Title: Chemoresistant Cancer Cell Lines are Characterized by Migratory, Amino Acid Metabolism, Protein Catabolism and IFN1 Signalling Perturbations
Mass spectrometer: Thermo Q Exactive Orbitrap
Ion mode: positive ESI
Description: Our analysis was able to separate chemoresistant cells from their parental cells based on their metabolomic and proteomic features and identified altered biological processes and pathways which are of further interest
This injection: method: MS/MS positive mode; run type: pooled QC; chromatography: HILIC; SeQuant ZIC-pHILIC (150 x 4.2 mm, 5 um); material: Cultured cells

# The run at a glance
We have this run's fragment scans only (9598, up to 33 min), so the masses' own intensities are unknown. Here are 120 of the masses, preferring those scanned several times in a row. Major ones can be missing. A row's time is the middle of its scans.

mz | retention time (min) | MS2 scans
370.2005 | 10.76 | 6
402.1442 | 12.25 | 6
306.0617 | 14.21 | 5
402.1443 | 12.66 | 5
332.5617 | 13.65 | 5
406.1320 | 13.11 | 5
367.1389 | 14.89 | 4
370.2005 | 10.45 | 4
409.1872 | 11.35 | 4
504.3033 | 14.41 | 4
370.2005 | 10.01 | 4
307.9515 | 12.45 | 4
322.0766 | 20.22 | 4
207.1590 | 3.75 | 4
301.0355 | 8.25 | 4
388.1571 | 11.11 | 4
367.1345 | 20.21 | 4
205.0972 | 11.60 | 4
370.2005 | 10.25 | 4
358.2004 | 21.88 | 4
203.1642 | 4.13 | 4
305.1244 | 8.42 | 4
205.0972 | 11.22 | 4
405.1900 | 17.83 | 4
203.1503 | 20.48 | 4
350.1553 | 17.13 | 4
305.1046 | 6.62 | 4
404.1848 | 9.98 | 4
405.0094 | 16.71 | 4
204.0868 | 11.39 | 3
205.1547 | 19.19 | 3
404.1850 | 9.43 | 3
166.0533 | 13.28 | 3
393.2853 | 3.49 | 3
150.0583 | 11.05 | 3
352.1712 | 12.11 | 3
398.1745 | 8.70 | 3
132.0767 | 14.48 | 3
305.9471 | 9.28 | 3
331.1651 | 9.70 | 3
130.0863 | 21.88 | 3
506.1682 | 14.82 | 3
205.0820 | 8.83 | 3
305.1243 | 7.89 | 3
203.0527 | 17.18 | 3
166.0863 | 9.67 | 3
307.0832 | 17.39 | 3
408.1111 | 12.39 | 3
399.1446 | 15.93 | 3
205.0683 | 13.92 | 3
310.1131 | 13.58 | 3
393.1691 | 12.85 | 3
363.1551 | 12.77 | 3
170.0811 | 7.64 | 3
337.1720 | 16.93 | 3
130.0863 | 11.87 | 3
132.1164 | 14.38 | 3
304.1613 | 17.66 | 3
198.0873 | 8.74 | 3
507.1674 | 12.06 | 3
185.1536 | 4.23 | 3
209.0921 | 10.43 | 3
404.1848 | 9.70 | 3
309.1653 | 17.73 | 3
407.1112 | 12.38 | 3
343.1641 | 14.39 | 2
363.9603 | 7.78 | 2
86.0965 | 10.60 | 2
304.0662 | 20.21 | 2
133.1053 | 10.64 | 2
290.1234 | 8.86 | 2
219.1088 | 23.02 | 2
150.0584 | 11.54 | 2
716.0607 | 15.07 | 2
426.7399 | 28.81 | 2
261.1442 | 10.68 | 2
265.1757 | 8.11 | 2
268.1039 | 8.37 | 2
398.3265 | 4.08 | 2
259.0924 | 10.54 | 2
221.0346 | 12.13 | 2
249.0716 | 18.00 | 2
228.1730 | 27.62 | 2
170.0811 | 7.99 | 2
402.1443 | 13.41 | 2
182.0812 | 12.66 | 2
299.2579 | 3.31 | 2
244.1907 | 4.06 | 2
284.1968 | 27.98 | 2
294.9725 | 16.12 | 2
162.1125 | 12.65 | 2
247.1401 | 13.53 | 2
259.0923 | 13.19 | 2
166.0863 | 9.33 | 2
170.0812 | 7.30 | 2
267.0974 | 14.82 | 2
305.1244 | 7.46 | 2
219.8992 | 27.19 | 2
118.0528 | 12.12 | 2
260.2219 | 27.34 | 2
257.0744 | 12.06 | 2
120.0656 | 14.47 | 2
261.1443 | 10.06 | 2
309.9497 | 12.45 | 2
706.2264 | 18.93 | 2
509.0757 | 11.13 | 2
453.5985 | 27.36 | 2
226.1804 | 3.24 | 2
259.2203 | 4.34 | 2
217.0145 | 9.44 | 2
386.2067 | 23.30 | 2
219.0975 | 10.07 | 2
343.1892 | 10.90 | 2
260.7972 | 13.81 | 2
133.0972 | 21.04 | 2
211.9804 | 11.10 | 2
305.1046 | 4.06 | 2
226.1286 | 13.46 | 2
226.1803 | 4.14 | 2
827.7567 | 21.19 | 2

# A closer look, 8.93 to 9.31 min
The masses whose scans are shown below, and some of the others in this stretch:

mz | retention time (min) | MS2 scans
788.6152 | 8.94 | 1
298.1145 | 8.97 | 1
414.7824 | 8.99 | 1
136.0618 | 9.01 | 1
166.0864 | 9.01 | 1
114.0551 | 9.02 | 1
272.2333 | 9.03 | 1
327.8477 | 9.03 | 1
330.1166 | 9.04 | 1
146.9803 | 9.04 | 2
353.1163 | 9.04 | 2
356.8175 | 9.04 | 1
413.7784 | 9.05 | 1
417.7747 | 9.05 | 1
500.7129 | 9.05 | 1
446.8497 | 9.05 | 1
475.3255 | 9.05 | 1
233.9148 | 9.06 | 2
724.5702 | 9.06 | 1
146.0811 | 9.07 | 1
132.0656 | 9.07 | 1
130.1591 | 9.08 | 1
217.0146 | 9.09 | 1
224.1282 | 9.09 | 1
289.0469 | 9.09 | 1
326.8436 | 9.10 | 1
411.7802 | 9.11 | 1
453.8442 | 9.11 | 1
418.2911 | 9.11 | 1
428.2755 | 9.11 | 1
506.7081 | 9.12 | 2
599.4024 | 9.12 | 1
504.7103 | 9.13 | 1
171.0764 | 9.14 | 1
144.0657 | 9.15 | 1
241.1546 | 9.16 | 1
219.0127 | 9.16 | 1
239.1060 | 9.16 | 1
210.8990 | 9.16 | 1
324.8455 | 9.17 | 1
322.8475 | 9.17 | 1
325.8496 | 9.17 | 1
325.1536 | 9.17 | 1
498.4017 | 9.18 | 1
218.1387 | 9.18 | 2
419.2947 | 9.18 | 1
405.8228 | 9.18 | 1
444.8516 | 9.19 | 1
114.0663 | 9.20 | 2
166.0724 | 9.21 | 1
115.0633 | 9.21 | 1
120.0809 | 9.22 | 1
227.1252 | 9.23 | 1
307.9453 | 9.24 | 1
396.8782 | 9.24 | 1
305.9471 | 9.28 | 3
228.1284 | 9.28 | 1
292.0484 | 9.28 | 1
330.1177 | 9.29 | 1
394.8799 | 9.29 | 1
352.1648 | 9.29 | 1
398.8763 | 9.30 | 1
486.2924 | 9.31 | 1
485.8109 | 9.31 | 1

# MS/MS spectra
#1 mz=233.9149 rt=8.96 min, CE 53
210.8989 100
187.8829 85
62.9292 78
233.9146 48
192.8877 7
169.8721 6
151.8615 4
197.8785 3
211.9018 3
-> Likely inorganic or metal-containing ion. Estimated probability 0.80.

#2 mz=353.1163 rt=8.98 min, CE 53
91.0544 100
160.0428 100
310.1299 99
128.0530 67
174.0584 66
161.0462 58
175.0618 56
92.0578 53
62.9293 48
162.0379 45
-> [M+H]+ of C16H20N2O5S; best candidate, uncertain: Benzylpenicilloic acid, CC1(C)SC(C(NC(=O)Cc2ccccc2)C(=O)O)NC1C(=O)O. Estimated probability 0.65. Likely class: Carboxylic acids and derivatives. This scan alone may not settle the call.
Peaks: m/z 91.0544 C7H7+; m/z 128.0530 C6H10NS+; m/z 160.0428 C6H10NO2S+; m/z 162.0379 C9H8NS+; m/z 174.0584 C7H12NO2S+
Candidates for C16H20N2O5S [M+H]+, with the chance of each: Benzylpenicilloic acid, CC1(C)SC(C(NC(=O)Cc2ccccc2)C(=O)O)NC1C(=O)O 65%; CC1(C)C(C(=O)O)N2C(=O)C(NC(=O)Cc3ccccc3)C2[SH]1O 6%; none of these 29%

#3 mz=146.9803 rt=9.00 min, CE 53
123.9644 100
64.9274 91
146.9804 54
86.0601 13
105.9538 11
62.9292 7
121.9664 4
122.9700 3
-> Likely inorganic or metal-containing ion. Estimated probability 0.80.

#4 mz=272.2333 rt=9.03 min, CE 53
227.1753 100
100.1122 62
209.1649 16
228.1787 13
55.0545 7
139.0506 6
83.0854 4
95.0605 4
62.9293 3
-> Precursor loses C2H7N to 227.1753. Formula candidates: C14H30N3O2+ 0.63. Top candidate: [M+H]+ of C14H29N3O2. If C14H30N3O2+: peaks explained: 227.1753 C12H23N2O2+, 209.1649 C12H21N2O+, 100.1122 C6H14N+, 83.0854 C6H11+, 55.0545 C4H7+.

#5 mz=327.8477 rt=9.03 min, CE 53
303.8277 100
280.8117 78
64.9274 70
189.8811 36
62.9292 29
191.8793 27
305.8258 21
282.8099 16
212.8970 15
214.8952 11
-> Likely inorganic or metal-containing ion. Estimated probability 0.80. The spectrum may be mixed.

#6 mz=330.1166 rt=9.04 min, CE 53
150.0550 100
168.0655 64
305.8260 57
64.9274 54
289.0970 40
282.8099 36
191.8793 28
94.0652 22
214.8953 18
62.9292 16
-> Low-mass fragments fit 168.0655 C8H10NO3+, 94.0652 C6H8N+.

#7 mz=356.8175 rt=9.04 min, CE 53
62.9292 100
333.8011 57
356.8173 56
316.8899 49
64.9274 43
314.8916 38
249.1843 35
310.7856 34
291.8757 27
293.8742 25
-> Likely inorganic or metal-containing ion. Estimated probability 0.65. The spectrum may be mixed.

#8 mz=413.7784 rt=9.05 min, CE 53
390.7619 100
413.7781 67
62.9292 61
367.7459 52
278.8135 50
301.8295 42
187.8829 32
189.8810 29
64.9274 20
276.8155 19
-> Likely inorganic or metal-containing ion. Estimated probability 0.80.

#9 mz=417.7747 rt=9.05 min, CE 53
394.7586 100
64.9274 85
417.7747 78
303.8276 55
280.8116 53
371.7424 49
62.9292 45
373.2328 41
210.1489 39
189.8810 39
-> Likely inorganic or metal-containing ion. Estimated probability 0.80.

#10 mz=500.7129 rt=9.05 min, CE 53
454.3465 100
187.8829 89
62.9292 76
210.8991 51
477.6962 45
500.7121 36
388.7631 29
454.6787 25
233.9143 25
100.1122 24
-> Low-mass fragments fit 100.1122 C6H14N+.

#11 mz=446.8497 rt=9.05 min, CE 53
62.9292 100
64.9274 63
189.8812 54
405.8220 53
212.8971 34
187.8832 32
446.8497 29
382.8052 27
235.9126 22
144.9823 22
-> Likely inorganic or metal-containing ion. Estimated probability 0.65.

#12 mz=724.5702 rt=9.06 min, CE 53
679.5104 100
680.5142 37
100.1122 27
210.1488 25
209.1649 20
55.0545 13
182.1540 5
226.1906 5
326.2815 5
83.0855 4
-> Low-mass fragments fit 100.1122 C6H14N+, 55.0545 C4H7+.

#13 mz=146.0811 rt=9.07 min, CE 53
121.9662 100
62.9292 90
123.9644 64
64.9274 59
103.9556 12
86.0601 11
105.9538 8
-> Ion formula probably C6H12NO3+. The call may need more than this one scan. Much of the strong signal is not assigned to this ion. The spectrum may be mixed.

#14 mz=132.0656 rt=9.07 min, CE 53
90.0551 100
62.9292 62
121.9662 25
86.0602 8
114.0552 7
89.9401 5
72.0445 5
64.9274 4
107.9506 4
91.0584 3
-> Ion C5H10NO3+, likely [M+H]+ of C5H9NO3; structure open. Estimated probability 0.98. Likely class: Carboxylic acids and derivatives.
Peaks: m/z 72.0445 C3H6NO+ (C2H4O2 lost); m/z 86.0602 C4H8NO+ (CH2O2 lost); m/z 90.0551 C3H8NO2+ (C2H2O lost); m/z 114.0552 C5H8NO2+ (H2O lost)
Candidates for C5H9NO3 [M+H]+, with the chance of each: N-acetylalanine, CC(=O)NC(C)C(=O)O 42%; N-Acetyl-beta-alanine, CC(=O)NCCC(=O)O 4%; none of these 54%

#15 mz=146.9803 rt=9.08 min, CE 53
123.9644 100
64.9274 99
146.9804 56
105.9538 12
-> Likely inorganic or metal-containing ion. Estimated probability 0.80.

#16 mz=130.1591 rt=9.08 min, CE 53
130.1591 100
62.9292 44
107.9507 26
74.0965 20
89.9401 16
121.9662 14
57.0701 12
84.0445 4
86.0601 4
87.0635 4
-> Ion formula probably C8H20N+.

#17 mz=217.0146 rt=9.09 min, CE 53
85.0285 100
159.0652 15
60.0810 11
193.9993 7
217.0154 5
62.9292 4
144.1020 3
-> Not annotated.

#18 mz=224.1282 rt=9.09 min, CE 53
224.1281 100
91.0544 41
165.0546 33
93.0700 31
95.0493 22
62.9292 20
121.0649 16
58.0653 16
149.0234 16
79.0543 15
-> Composition C12H18NO3+; not identified further. Estimated probability 0.99.
Peaks: m/z 58.0653 C3H8N+; m/z 79.0543 C6H7+; m/z 91.0544 C7H7+; m/z 93.0700 C7H9+; m/z 95.0493 C6H7O+; m/z 121.0649 C8H9O+; m/z 165.0546 C9H9O3+ (C3H9N lost); m/z 224.1281 C12H18NO3+ (precursor)

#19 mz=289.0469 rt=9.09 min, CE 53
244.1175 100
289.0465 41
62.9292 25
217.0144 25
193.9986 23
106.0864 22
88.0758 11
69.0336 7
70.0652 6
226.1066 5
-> Low-mass fragments fit 88.0758 C4H10NO+, 70.0652 C4H8N+, 69.0336 C4H5O+.

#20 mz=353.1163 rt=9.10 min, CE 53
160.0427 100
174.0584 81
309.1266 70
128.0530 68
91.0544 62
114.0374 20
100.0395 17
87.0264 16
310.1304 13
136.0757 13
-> [M+H]+ of C16H20N2O5S; best candidate, uncertain: Benzylpenicilloic acid, CC1(C)SC(C(NC(=O)Cc2ccccc2)C(=O)O)NC1C(=O)O. Estimated probability 0.69. Likely class: Carboxylic acids and derivatives.
Peaks: m/z 87.0264 C4H7S+; m/z 91.0544 C7H7+; m/z 100.0395 C4H6NO2+; m/z 114.0374 C5H8NS+; m/z 128.0530 C6H10NS+; m/z 136.0757 C8H10NO+; m/z 160.0427 C6H10NO2S+; m/z 174.0584 C7H12NO2S+; m/z 309.1266 C15H21N2O3S+ (CO2 lost)
Candidates for C16H20N2O5S [M+H]+, with the chance of each: Benzylpenicilloic acid, CC1(C)SC(C(NC(=O)Cc2ccccc2)C(=O)O)NC1C(=O)O 69%; CC1(C)C(C(=O)O)N2C(=O)C(NC(=O)Cc3ccccc3)C2[SH]1O 7%; none of these 24%

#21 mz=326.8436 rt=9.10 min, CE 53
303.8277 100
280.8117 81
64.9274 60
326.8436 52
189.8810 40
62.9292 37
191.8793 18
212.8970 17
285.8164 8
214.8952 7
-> Likely inorganic or metal-containing ion. Estimated probability 0.80.

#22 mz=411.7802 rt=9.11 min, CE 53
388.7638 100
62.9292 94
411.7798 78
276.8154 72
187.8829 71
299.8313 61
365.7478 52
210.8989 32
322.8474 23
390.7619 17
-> Likely inorganic or metal-containing ion. Estimated probability 0.80.

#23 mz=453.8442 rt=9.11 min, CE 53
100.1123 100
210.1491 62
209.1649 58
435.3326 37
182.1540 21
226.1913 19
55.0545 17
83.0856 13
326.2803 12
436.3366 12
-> Low-mass fragments fit 100.1123 C6H14N+, 83.0856 C6H11+, 55.0545 C4H7+. The spectrum may be mixed.

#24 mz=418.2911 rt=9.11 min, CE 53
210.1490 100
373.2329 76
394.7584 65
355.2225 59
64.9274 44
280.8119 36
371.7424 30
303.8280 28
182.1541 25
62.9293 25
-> Precursor loses C2H7N to 373.2329. The spectrum may be mixed.

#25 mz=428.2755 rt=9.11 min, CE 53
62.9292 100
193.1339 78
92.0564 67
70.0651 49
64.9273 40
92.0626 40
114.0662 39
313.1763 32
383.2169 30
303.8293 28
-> Low-mass fragments fit 114.0662 C4H8N3O+, 70.0651 C4H8N+.

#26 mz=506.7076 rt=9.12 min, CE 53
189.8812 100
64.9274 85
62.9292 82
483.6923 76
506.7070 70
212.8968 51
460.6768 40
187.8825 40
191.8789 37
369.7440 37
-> Likely inorganic or metal-containing ion. Estimated probability 0.80.

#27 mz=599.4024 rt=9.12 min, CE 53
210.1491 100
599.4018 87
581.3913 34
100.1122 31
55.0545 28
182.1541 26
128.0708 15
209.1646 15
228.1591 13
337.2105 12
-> Precursor loses H2O to 581.3913. Low-mass fragments fit 128.0708 C6H10NO2+, 100.1122 C6H14N+, 55.0545 C4H7+. Formula candidates: C33H56N2NaO6+ 0.09.

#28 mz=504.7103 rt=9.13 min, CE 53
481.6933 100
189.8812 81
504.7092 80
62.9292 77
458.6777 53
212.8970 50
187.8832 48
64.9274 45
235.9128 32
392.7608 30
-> Likely inorganic or metal-containing ion. Estimated probability 0.80.

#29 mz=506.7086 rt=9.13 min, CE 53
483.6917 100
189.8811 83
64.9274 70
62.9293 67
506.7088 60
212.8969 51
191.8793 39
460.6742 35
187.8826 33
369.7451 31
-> Likely inorganic or metal-containing ion. Estimated probability 0.80.

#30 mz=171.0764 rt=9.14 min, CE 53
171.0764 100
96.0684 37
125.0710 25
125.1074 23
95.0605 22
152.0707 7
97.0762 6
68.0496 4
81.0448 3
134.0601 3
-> [M+H]+ of C7H10N2O3; best candidate, uncertain: 1-methyl-5-imidazolelactic acid, Cn1cncc1CC(O)C(=O)O. Estimated probability 0.64. Likely class: Azoles.
Peaks: m/z 68.0496 C4H6N+; m/z 81.0448 C4H5N2+ (C3H6O3 lost); m/z 95.0605 C5H7N2+ (C2H4O3 lost); m/z 97.0762 C5H9N2+ (C2H2O3 lost); m/z 125.0710 C6H9N2O+ (CH2O2 lost); m/z 171.0764 C7H11N2O3+ (precursor)
Candidates for C7H10N2O3 [M+H]+, with the chance of each: 1-methyl-5-imidazolelactic acid, Cn1cncc1CC(O)C(=O)O 64%; 2-hydroxy-3-(1-methylimidazol-4-yl)propanoic acid, Cn1cnc(CC(O)C(=O)O)c1 6%; none of these 30%

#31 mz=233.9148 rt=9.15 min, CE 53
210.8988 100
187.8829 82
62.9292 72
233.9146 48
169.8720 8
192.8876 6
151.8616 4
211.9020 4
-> Likely inorganic or metal-containing ion. Estimated probability 0.80.

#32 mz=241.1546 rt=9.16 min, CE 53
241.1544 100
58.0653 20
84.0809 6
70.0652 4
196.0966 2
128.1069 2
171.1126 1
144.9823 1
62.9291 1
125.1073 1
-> Composition C12H21N2O3+; not identified further. Estimated probability 1.00. Likely class: Carboxylic acids and derivatives.
Peaks: m/z 58.0653 C3H8N+; m/z 70.0652 C4H8N+; m/z 84.0809 C5H10N+; m/z 128.1069 C7H14NO+; m/z 171.1126 C8H15N2O2+ (C4H6O lost); m/z 196.0966 C10H14NO3+ (C2H7N lost); m/z 241.1544 C12H21N2O3+ (precursor)

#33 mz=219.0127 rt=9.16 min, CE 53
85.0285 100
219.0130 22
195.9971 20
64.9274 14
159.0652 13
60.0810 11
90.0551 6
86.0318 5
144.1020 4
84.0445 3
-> Low-mass fragments fit 85.0285 C4H5O2+. The spectrum may be mixed.

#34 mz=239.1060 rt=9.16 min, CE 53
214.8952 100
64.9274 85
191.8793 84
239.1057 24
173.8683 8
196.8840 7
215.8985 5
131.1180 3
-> Composition C8H19N2O4S+; not identified further. Much of the strong signal is not assigned to this ion. The spectrum may be mixed.

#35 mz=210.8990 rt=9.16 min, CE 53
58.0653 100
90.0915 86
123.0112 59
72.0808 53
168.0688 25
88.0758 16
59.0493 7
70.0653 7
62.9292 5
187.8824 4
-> Unknown.

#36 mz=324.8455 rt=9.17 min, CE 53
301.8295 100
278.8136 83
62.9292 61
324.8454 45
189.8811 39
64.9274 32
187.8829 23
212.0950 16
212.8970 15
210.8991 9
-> Likely inorganic or metal-containing ion. Estimated probability 0.80.

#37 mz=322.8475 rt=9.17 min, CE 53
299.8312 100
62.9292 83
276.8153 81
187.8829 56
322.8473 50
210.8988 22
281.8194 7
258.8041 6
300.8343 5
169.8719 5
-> Likely inorganic or metal-containing ion. Estimated probability 0.80.

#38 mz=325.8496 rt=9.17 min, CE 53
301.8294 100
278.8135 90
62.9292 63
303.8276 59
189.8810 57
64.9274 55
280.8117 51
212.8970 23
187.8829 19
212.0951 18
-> Likely inorganic or metal-containing ion. Estimated probability 0.80. The spectrum may be mixed.

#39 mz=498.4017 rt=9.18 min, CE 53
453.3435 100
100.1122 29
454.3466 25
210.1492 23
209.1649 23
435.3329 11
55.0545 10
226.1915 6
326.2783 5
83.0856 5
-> Precursor loses C2H7N to 453.3435. Low-mass fragments fit 100.1122 C6H14N+, 55.0545 C4H7+.

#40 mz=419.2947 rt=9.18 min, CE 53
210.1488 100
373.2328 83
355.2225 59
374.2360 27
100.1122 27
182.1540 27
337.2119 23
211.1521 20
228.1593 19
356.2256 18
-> Possibly a dimer of the ion at 210.1488. Low-mass fragments fit 100.1122 C6H14N+. The spectrum may be mixed.

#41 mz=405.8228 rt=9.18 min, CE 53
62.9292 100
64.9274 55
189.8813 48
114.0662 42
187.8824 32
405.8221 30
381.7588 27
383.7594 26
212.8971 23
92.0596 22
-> Likely inorganic or metal-containing ion. Estimated probability 0.65.

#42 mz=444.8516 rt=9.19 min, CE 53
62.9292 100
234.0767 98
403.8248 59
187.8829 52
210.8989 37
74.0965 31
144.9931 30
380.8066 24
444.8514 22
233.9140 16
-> Likely inorganic or metal-containing ion. Estimated probability 0.65.

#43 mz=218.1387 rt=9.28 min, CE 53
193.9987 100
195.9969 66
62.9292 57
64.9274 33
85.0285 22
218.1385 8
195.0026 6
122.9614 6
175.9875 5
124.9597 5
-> Ion formula probably C10H20NO4+. Much of the strong signal is not assigned to this ion.

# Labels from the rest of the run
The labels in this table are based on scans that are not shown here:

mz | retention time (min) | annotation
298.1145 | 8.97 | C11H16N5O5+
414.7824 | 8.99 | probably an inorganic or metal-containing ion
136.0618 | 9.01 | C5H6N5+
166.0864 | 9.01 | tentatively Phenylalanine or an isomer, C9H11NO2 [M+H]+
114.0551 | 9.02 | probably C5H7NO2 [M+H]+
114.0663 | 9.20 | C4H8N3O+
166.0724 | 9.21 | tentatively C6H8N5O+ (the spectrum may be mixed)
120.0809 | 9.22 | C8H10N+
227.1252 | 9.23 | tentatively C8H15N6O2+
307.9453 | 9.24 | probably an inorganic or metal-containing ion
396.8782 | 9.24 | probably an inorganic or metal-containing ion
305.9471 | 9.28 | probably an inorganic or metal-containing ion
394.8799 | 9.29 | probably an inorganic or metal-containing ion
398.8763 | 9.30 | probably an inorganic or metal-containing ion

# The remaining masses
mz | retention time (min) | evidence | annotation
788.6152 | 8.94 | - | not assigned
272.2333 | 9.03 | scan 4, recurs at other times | not assigned (perhaps background, or a peak's tail)
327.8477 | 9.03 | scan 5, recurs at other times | probably an inorganic or metal-containing ion (perhaps background, or a peak's tail)
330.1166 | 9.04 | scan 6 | not assigned
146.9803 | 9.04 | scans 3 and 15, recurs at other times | probably an inorganic or metal-containing ion (perhaps background, or a peak's tail)
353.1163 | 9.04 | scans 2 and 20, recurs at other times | tentatively Benzylpenicilloic acid, C16H20N2O5S [M+H]+ (perhaps background, or a peak's tail)
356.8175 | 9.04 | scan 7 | probably an inorganic or metal-containing ion
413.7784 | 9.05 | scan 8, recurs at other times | probably an inorganic or metal-containing ion (perhaps background, or a peak's tail)
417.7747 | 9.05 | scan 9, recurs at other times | probably an inorganic or metal-containing ion (perhaps background, or a peak's tail)
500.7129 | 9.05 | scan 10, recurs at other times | not assigned (perhaps background, or a peak's tail)
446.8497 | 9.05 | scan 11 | probably an inorganic or metal-containing ion
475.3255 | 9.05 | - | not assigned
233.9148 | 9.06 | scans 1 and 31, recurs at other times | probably an inorganic or metal-containing ion (perhaps background, or a peak's tail)
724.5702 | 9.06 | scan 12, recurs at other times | not assigned (perhaps background, or a peak's tail)
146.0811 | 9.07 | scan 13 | tentatively C6H12NO3+ (the spectrum may be mixed)
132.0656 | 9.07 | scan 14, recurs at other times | probably C5H9NO3 [M+H]+ (perhaps background, or a peak's tail)
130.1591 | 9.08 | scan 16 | tentatively C8H20N+
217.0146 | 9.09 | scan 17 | not assigned
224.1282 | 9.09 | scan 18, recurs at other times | C12H18NO3+ (perhaps background, or a peak's tail)
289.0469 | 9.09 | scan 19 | not assigned
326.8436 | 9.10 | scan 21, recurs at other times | probably an inorganic or metal-containing ion (perhaps background, or a peak's tail)
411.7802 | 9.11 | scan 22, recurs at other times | probably an inorganic or metal-containing ion (perhaps background, or a peak's tail)
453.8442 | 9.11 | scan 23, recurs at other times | not assigned (perhaps background, or a peak's tail)
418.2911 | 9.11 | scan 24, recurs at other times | not assigned (perhaps background, or a peak's tail)
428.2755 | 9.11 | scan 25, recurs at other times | not assigned (perhaps background, or a peak's tail)
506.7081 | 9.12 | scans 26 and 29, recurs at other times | probably an inorganic or metal-containing ion (perhaps background, or a peak's tail)
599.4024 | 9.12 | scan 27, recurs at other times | not assigned (perhaps background, or a peak's tail)
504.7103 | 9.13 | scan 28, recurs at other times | probably an inorganic or metal-containing ion (perhaps background, or a peak's tail)
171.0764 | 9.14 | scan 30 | tentatively 1-methyl-5-imidazolelactic acid, C7H10N2O3 [M+H]+
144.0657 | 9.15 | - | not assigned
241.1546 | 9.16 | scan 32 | C12H21N2O3+
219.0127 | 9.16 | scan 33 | not assigned
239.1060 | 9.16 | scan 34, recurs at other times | probably C8H19N2O4S+ (the spectrum may be mixed) (perhaps background, or a peak's tail)
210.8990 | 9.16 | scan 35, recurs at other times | not assigned (perhaps background, or a peak's tail)
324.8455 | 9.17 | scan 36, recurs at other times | probably an inorganic or metal-containing ion (perhaps background, or a peak's tail)
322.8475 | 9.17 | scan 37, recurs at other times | probably an inorganic or metal-containing ion (perhaps background, or a peak's tail)
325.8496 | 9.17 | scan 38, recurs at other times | probably an inorganic or metal-containing ion (perhaps background, or a peak's tail)
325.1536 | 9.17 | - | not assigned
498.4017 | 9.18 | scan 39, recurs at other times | not assigned (perhaps background, or a peak's tail)
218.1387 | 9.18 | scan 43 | tentatively C10H20NO4+ (the spectrum may be mixed)
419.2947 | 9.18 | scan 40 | not assigned
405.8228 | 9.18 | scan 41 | probably an inorganic or metal-containing ion
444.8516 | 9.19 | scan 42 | probably an inorganic or metal-containing ion
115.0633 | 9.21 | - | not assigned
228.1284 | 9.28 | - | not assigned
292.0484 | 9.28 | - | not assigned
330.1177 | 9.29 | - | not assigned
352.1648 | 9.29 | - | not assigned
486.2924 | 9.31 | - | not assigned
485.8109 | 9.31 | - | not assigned